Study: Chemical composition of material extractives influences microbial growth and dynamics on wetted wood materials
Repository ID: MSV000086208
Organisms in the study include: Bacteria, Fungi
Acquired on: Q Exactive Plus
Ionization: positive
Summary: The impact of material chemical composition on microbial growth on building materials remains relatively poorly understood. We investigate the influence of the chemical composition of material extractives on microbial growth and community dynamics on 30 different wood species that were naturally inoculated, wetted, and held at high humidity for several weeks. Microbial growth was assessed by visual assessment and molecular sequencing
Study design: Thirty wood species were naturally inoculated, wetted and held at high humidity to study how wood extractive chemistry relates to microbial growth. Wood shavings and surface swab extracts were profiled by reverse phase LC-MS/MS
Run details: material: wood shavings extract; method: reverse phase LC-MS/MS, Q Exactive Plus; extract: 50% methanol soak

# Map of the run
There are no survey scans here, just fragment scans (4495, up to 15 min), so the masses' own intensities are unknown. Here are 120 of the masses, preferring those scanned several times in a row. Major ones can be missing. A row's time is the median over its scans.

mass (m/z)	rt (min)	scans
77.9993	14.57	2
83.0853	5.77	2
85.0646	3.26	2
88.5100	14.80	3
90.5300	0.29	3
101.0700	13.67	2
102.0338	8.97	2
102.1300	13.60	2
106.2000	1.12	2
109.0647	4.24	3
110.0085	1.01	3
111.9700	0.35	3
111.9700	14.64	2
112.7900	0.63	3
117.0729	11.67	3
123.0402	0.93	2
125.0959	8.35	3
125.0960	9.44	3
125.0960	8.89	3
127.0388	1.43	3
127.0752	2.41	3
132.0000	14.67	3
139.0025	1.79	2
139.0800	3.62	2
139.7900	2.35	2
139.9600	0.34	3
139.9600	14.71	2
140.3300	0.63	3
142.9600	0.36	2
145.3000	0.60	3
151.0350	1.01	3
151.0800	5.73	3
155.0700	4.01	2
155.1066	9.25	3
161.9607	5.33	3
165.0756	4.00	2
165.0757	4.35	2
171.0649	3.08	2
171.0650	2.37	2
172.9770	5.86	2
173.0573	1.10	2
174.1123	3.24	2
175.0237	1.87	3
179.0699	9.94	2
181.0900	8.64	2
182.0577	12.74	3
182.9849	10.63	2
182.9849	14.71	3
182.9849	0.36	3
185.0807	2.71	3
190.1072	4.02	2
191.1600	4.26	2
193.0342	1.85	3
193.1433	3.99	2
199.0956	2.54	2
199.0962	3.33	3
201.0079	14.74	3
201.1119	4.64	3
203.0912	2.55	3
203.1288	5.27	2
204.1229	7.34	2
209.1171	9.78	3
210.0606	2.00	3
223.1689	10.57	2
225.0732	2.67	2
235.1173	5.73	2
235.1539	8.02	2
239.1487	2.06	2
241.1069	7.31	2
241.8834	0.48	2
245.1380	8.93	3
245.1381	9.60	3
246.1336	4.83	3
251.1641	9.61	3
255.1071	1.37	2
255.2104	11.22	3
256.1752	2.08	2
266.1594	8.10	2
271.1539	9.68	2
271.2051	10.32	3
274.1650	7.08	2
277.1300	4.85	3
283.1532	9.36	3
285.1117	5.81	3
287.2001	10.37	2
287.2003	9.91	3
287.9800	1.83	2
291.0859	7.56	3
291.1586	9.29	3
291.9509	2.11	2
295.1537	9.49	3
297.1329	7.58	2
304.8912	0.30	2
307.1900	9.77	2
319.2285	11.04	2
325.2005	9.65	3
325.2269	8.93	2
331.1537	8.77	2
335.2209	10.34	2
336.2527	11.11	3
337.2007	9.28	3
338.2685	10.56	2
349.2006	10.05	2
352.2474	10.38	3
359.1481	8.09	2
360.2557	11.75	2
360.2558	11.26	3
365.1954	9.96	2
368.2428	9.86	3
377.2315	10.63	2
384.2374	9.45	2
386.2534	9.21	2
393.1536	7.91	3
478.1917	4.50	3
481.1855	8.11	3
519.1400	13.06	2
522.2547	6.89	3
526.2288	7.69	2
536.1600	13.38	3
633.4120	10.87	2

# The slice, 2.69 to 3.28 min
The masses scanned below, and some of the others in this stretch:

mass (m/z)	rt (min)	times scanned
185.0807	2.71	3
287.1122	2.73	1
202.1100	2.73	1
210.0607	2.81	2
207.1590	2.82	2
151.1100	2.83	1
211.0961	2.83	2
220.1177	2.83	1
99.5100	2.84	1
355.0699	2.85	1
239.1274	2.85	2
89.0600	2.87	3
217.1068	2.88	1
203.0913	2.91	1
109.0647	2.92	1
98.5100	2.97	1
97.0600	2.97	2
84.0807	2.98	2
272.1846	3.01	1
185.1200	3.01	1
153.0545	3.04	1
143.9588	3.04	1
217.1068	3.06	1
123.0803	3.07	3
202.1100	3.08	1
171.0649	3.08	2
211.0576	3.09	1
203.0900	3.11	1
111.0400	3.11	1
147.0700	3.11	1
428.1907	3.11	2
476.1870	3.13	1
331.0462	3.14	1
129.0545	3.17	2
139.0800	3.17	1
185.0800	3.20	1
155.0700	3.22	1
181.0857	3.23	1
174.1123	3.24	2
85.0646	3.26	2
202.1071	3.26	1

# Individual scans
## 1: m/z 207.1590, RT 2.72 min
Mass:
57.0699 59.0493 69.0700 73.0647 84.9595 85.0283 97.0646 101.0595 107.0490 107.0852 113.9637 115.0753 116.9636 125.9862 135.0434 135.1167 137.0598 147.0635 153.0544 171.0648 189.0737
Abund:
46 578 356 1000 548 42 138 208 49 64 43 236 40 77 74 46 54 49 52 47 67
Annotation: C10H23O4+; most likely C10H22O4 as [M+H]+. No structure assigned.
Peak assignments: 57.0699: C4H9+ (loss of C6H14O4); 59.0493: C3H7O+ (loss of C7H16O3); 69.0700: C5H9+; 73.0647: C4H9O+ (loss of C6H14O3); 85.0283: C4H5O2+; 97.0646: C6H9O+; 101.0595: C5H9O2+; 107.0852: C8H11+; 135.1167: C10H15+

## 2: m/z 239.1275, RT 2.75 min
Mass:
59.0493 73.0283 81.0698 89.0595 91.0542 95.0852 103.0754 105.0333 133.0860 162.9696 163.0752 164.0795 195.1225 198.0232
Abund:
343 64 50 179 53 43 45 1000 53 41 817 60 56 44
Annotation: C13H19O4+; most likely C13H18O4 as [M+H]+. No structure assigned.
Peak assignments: 59.0493: C3H7O+ (loss of C10H12O3); 73.0283: C3H5O2+ (loss of C10H14O2); 81.0698: C6H9+ (loss of C7H10O4); 89.0595: C4H9O2+ (loss of C9H10O2); 91.0542: C7H7+ (loss of C6H12O4); 95.0852: C7H11+ (loss of C6H8O4); 103.0754: C5H11O2+ (loss of C8H8O2); 105.0333: C7H5O+ (loss of C6H14O3); 133.0860: C6H13O3+ (loss of C7H6O); 163.0752: C10H11O2+ (loss of C3H8O2)
Candidates for C13H18O4 [M+H]+, with the chance of each: 14% 2-[2-(2-methoxyethoxy)ethoxy]-1-phenylethanone, COCCOCCOCC(=O)c1ccccc1; 9% 1-(2-hydroxypropoxy)propan-2-yl benzoate, CC(O)COCC(C)OC(=O)c1ccccc1; 77% other

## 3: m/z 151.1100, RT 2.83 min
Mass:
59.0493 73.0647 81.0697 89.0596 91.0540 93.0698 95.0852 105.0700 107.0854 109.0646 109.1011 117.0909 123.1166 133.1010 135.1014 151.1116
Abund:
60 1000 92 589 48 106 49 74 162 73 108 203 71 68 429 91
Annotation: Ion formula C10H15O+; adduct and structure open.
Peak assignments: 59.0493: C3H7O+ (loss of C7H8); 73.0647: C4H9O+ (loss of C6H6); 81.0697: C6H9+ (loss of C4H6O); 91.0540: C7H7+ (loss of C3H8O); 93.0698: C7H9+ (loss of C3H6O); 95.0852: C7H11+ (loss of C3H4O); 105.0700: C8H9+ (loss of C2H6O); 107.0854: C8H11+ (loss of C2H4O); 109.0646: C7H9O+ (loss of C3H6); 109.1011: C8H13+ (loss of C2H2O); 123.1166: C9H15+ (loss of CO); 133.1010: C10H13+ (loss of H2O); 151.1116: precursor

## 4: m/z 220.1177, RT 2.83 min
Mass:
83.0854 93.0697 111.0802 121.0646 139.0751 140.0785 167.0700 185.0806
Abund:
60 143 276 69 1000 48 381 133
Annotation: C9H18NO5+; most likely C9H14O5 as [M+NH4]+. No structure assigned.
Peak assignments: 83.0854: C6H11+ (loss of C3H7NO5); 93.0697: C7H9+; 111.0802: C7H11O+ (loss of C2H7NO4); 121.0646: C8H9O+; 139.0751: C8H11O2+; 167.0700: C9H11O3+ (loss of 2 H2O + NH3); 185.0806: C9H13O4+ (loss of H2O + NH3)
Candidates for C9H14O5 [M+NH4]+, with the chance of each: 5% 4-oxononanedioic acid, O=C(O)CCCCC(=O)CCC(=O)O; 5% 5-oxononanedioic acid, O=C(O)CCCC(=O)CCCC(=O)O; 90% other

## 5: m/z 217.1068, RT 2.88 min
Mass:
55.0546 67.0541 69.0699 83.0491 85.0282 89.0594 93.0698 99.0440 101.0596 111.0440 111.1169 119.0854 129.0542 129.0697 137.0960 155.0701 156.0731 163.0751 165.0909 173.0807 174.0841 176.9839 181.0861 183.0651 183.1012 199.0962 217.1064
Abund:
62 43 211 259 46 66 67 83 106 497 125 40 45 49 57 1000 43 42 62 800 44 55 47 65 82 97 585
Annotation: Ion formula C10H17O5+; adduct and structure open.
Peak assignments: 55.0546: C4H7+ (loss of C6H10O5); 67.0541: C5H7+ (loss of C5H10O5); 69.0699: C5H9+ (loss of C5H8O5); 83.0491: C5H7O+ (loss of C5H10O4); 85.0282: C4H5O2+ (loss of C6H12O3); 89.0594: C4H9O2+ (loss of C6H8O3); 93.0698: C7H9+ (loss of C3H8O5); 99.0440: C5H7O2+ (loss of C5H10O3); 101.0596: C5H9O2+ (loss of C5H8O3); 111.0440: C6H7O2+ (loss of C4H10O3); 111.1169: C8H15+ (loss of C2H2O5); 119.0854: C9H11+; 129.0542: C6H9O3+ (loss of C4H8O2); 137.0960: C9H13O+ (loss of CH4O4); 155.0701: C8H11O3+ (loss of C2H6O2); 163.0751: C10H11O2+ (loss of 3 H2O); 173.0807: C8H13O4+ (loss of C2H4O); 181.0861: C10H13O3+ (loss of 2 H2O); 183.0651: C9H11O4+; 199.0962: C10H15O4+ (loss of H2O); 217.1064: precursor

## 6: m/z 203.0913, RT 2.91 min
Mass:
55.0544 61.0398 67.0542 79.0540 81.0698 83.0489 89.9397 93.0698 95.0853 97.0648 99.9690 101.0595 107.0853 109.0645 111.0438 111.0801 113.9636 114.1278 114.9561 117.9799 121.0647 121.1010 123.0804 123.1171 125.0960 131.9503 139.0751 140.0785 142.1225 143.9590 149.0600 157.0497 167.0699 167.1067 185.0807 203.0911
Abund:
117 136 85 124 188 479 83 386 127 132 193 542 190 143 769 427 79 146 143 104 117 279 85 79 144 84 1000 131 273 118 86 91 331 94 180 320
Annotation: Ion formula C9H15O5+; adduct and structure open.
Peak assignments: 55.0544: C4H7+ (loss of C5H8O5); 67.0542: C5H7+ (loss of C4H8O5); 79.0540: C6H7+ (loss of C3H8O5); 81.0698: C6H9+ (loss of C3H6O5); 83.0489: C5H7O+ (loss of C4H8O4); 93.0698: C7H9+ (loss of C2H6O5); 95.0853: C7H11+ (loss of C2H4O5); 97.0648: C6H9O+ (loss of C3H6O4); 101.0595: C5H9O2+ (loss of C4H6O3); 107.0853: C8H11+ (loss of CH4O5); 109.0645: C7H9O+ (loss of C2H6O4); 111.0438: C6H7O2+ (loss of C3H8O3); 111.0801: C7H11O+ (loss of C2H4O4); 121.0647: C8H9O+; 123.0804: C8H11O+ (loss of CH4O4); 125.0960: C8H13O+ (loss of CH2O4); 139.0751: C8H11O2+ (loss of CH2O2 + H2O); 149.0600: C9H9O2+ (loss of 3 H2O); 157.0497: C7H9O4+ (loss of C2H6O); 167.0699: C9H11O3+ (loss of 2 H2O); 185.0807: C9H13O4+ (loss of H2O); 203.0911: precursor

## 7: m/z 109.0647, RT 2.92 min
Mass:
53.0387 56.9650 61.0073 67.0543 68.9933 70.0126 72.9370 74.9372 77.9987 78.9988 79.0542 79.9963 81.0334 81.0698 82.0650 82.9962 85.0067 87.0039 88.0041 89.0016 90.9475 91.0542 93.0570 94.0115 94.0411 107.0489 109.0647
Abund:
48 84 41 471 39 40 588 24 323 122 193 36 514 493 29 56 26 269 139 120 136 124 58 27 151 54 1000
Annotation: Ion formula probably C7H9O+. The call may need more than this one scan.
Peak assignments: 53.0387: C4H5+ (loss of C3H4O); 67.0543: C5H7+ (loss of C2H2O); 79.0542: C6H7+ (loss of CH2O); 81.0334: C5H5O+ (loss of C2H4); 81.0698: C6H9+ (loss of CO); 91.0542: C7H7+ (loss of H2O); 94.0411: C6H6O+•; 109.0647: precursor

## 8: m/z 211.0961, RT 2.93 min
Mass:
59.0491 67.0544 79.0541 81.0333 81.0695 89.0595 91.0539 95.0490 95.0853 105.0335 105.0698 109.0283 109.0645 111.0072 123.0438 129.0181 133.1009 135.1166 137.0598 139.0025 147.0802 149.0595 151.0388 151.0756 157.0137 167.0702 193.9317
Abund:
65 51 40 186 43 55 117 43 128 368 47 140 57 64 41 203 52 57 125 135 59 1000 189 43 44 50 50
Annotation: Ion formula C11H15O4+; adduct and structure open. Likely class: Benzene and substituted derivatives.
Peak assignments: 59.0491: C3H7O+ (loss of C8H8O3); 67.0544: C5H7+ (loss of C6H8O4); 79.0541: C6H7+ (loss of C5H8O4); 81.0333: C5H5O+ (loss of C6H10O3); 81.0695: C6H9+ (loss of C5H6O4); 89.0595: C4H9O2+ (loss of C7H6O2); 91.0539: C7H7+ (loss of C4H8O4); 95.0490: C6H7O+ (loss of C5H8O3); 95.0853: C7H11+ (loss of C4H4O4); 105.0335: C7H5O+ (loss of C4H10O3); 105.0698: C8H9+ (loss of C3H6O4); 109.0283: C6H5O2+ (loss of C5H10O2); 109.0645: C7H9O+ (loss of C4H6O3); 111.0072: C5H3O3+ (loss of C6H12O); 123.0438: C7H7O2+ (loss of C4H8O2); 129.0181: C5H5O4+ (loss of C6H10); 133.1009: C10H13+ (loss of CH2O4); 137.0598: C8H9O2+ (loss of C3H6O2); 147.0802: C10H11O+ (loss of CH2O2 + H2O); 149.0595: C9H9O2+ (loss of C2H6O2); 151.0388: C8H7O3+ (loss of C3H8O); 151.0756: C9H11O2+ (loss of C2H4O2); 167.0702: C9H11O3+ (loss of C2H4O)

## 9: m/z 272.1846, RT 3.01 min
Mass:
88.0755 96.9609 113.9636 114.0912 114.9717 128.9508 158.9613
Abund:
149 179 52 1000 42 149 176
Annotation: Small ions: 114.0912 C6H12NO+, 88.0755 C4H10NO+. Candidate ion formulas, none certain: C14H26NO4+, score 0.25. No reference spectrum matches.

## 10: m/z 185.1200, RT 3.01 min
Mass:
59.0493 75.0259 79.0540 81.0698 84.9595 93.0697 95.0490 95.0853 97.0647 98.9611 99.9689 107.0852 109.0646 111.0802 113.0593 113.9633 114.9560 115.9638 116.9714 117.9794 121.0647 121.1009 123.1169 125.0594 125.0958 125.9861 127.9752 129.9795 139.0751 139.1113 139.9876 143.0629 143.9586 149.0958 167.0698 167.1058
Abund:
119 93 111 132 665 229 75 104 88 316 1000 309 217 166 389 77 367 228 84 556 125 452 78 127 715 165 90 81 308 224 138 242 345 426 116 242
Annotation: Formula: undetermined. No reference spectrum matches.

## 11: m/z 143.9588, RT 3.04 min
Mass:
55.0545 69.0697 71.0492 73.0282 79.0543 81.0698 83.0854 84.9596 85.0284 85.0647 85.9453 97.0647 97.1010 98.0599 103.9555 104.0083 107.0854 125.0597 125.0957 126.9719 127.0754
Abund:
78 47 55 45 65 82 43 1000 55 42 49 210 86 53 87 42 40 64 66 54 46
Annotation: Formula: undetermined. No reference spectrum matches.

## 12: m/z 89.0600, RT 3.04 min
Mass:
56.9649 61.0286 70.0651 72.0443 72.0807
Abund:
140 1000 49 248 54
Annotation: Ion formula C4H9O2+; adduct and structure open. May be an in-source fragment.
Peak assignments: 61.0286: C2H5O2+ (loss of C2H4)

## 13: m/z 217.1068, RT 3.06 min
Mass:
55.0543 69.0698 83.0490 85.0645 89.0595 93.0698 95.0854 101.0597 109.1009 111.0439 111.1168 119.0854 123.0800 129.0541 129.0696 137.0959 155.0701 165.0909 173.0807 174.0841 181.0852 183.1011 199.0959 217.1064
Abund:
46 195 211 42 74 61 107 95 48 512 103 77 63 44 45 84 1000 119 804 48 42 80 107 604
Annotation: Ion formula C10H17O5+; adduct and structure open.
Peak assignments: 55.0543: C4H7+ (loss of C6H10O5); 69.0698: C5H9+ (loss of C5H8O5); 83.0490: C5H7O+ (loss of C5H10O4); 85.0645: C5H9O+ (loss of C5H8O4); 89.0595: C4H9O2+ (loss of C6H8O3); 93.0698: C7H9+ (loss of C3H8O5); 95.0854: C7H11+ (loss of C3H6O5); 101.0597: C5H9O2+ (loss of C5H8O3); 109.1009: C8H13+ (loss of C2H4O5); 111.0439: C6H7O2+ (loss of C4H10O3); 111.1168: C8H15+ (loss of C2H2O5); 119.0854: C9H11+; 123.0800: C8H11O+ (loss of C2H6O4); 129.0541: C6H9O3+ (loss of C4H8O2); 137.0959: C9H13O+ (loss of CH4O4); 155.0701: C8H11O3+ (loss of C2H6O2); 173.0807: C8H13O4+ (loss of C2H4O); 181.0852: C10H13O3+ (loss of 2 H2O); 199.0959: C10H15O4+ (loss of H2O); 217.1064: precursor

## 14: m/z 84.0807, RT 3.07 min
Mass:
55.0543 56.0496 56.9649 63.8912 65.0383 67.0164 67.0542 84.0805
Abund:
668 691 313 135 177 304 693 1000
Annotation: Ion formula C5H10N+; adduct and structure open.
Peak assignments: 55.0543: C4H7+ (loss of CH3N); 56.0496: C3H6N+ (loss of C2H4); 67.0542: C5H7+ (loss of NH3); 84.0805: precursor

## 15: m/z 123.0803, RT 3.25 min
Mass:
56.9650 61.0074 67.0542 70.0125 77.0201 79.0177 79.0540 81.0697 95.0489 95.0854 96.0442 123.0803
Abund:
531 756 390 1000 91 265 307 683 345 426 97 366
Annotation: C8H11O+; most likely C8H10O as [M+H]+. No structure assigned.
Peak assignments: 67.0542: C5H7+ (loss of C3H4O); 79.0177: C5H3O+ (loss of C3H8); 79.0540: C6H7+ (loss of C2H4O); 81.0697: C6H9+ (loss of C2H2O); 95.0489: C6H7O+ (loss of C2H4); 95.0854: C7H11+ (loss of CO); 123.0803: precursor
Candidates for C8H10O [M+H]+, with the chance of each: 9% 1-Phenylethanol, CC(O)c1ccccc1; 5% 2-Methylbenzyl alcohol, Cc1ccccc1CO; 4% 3-methylbenzyl alcohol, Cc1cccc(CO)c1; 82% other

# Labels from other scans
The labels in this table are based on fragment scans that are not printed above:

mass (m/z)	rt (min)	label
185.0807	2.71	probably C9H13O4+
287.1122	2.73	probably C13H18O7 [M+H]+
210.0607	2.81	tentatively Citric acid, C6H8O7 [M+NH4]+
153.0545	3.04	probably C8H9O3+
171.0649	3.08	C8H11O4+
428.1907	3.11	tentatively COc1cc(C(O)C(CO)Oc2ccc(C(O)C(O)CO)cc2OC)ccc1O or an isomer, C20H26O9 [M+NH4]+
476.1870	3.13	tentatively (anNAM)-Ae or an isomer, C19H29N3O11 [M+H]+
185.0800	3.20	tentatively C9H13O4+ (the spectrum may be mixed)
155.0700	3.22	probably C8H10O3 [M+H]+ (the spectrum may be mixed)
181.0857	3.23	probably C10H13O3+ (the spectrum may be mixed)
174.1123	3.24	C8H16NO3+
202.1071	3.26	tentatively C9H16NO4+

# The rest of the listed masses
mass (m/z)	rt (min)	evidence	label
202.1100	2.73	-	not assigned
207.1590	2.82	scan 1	probably C10H22O4 [M+H]+
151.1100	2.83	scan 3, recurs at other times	C10H15O+ (perhaps background, or a peak's tail)
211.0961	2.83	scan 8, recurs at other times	C11H15O4+ (perhaps background, or a peak's tail)
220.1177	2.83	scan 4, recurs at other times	probably C9H14O5 [M+NH4]+ (perhaps background, or a peak's tail)
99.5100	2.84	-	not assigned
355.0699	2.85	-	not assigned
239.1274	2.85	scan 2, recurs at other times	probably C13H18O4 [M+H]+ (perhaps background, or a peak's tail)
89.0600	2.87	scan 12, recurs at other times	C4H9O2+ (perhaps background, or a peak's tail)
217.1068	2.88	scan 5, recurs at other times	C10H17O5+ (perhaps background, or a peak's tail)
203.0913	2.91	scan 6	C9H15O5+
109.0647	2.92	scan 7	tentatively C7H9O+
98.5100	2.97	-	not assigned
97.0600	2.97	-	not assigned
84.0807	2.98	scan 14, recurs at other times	C5H10N+ (perhaps background, or a peak's tail)
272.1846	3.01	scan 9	not assigned
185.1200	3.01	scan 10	not assigned
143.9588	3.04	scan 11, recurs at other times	not assigned (perhaps background, or a peak's tail)
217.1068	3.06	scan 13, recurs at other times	C10H17O5+ (perhaps background, or a peak's tail)
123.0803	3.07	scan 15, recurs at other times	probably C8H10O [M+H]+ (perhaps background, or a peak's tail)
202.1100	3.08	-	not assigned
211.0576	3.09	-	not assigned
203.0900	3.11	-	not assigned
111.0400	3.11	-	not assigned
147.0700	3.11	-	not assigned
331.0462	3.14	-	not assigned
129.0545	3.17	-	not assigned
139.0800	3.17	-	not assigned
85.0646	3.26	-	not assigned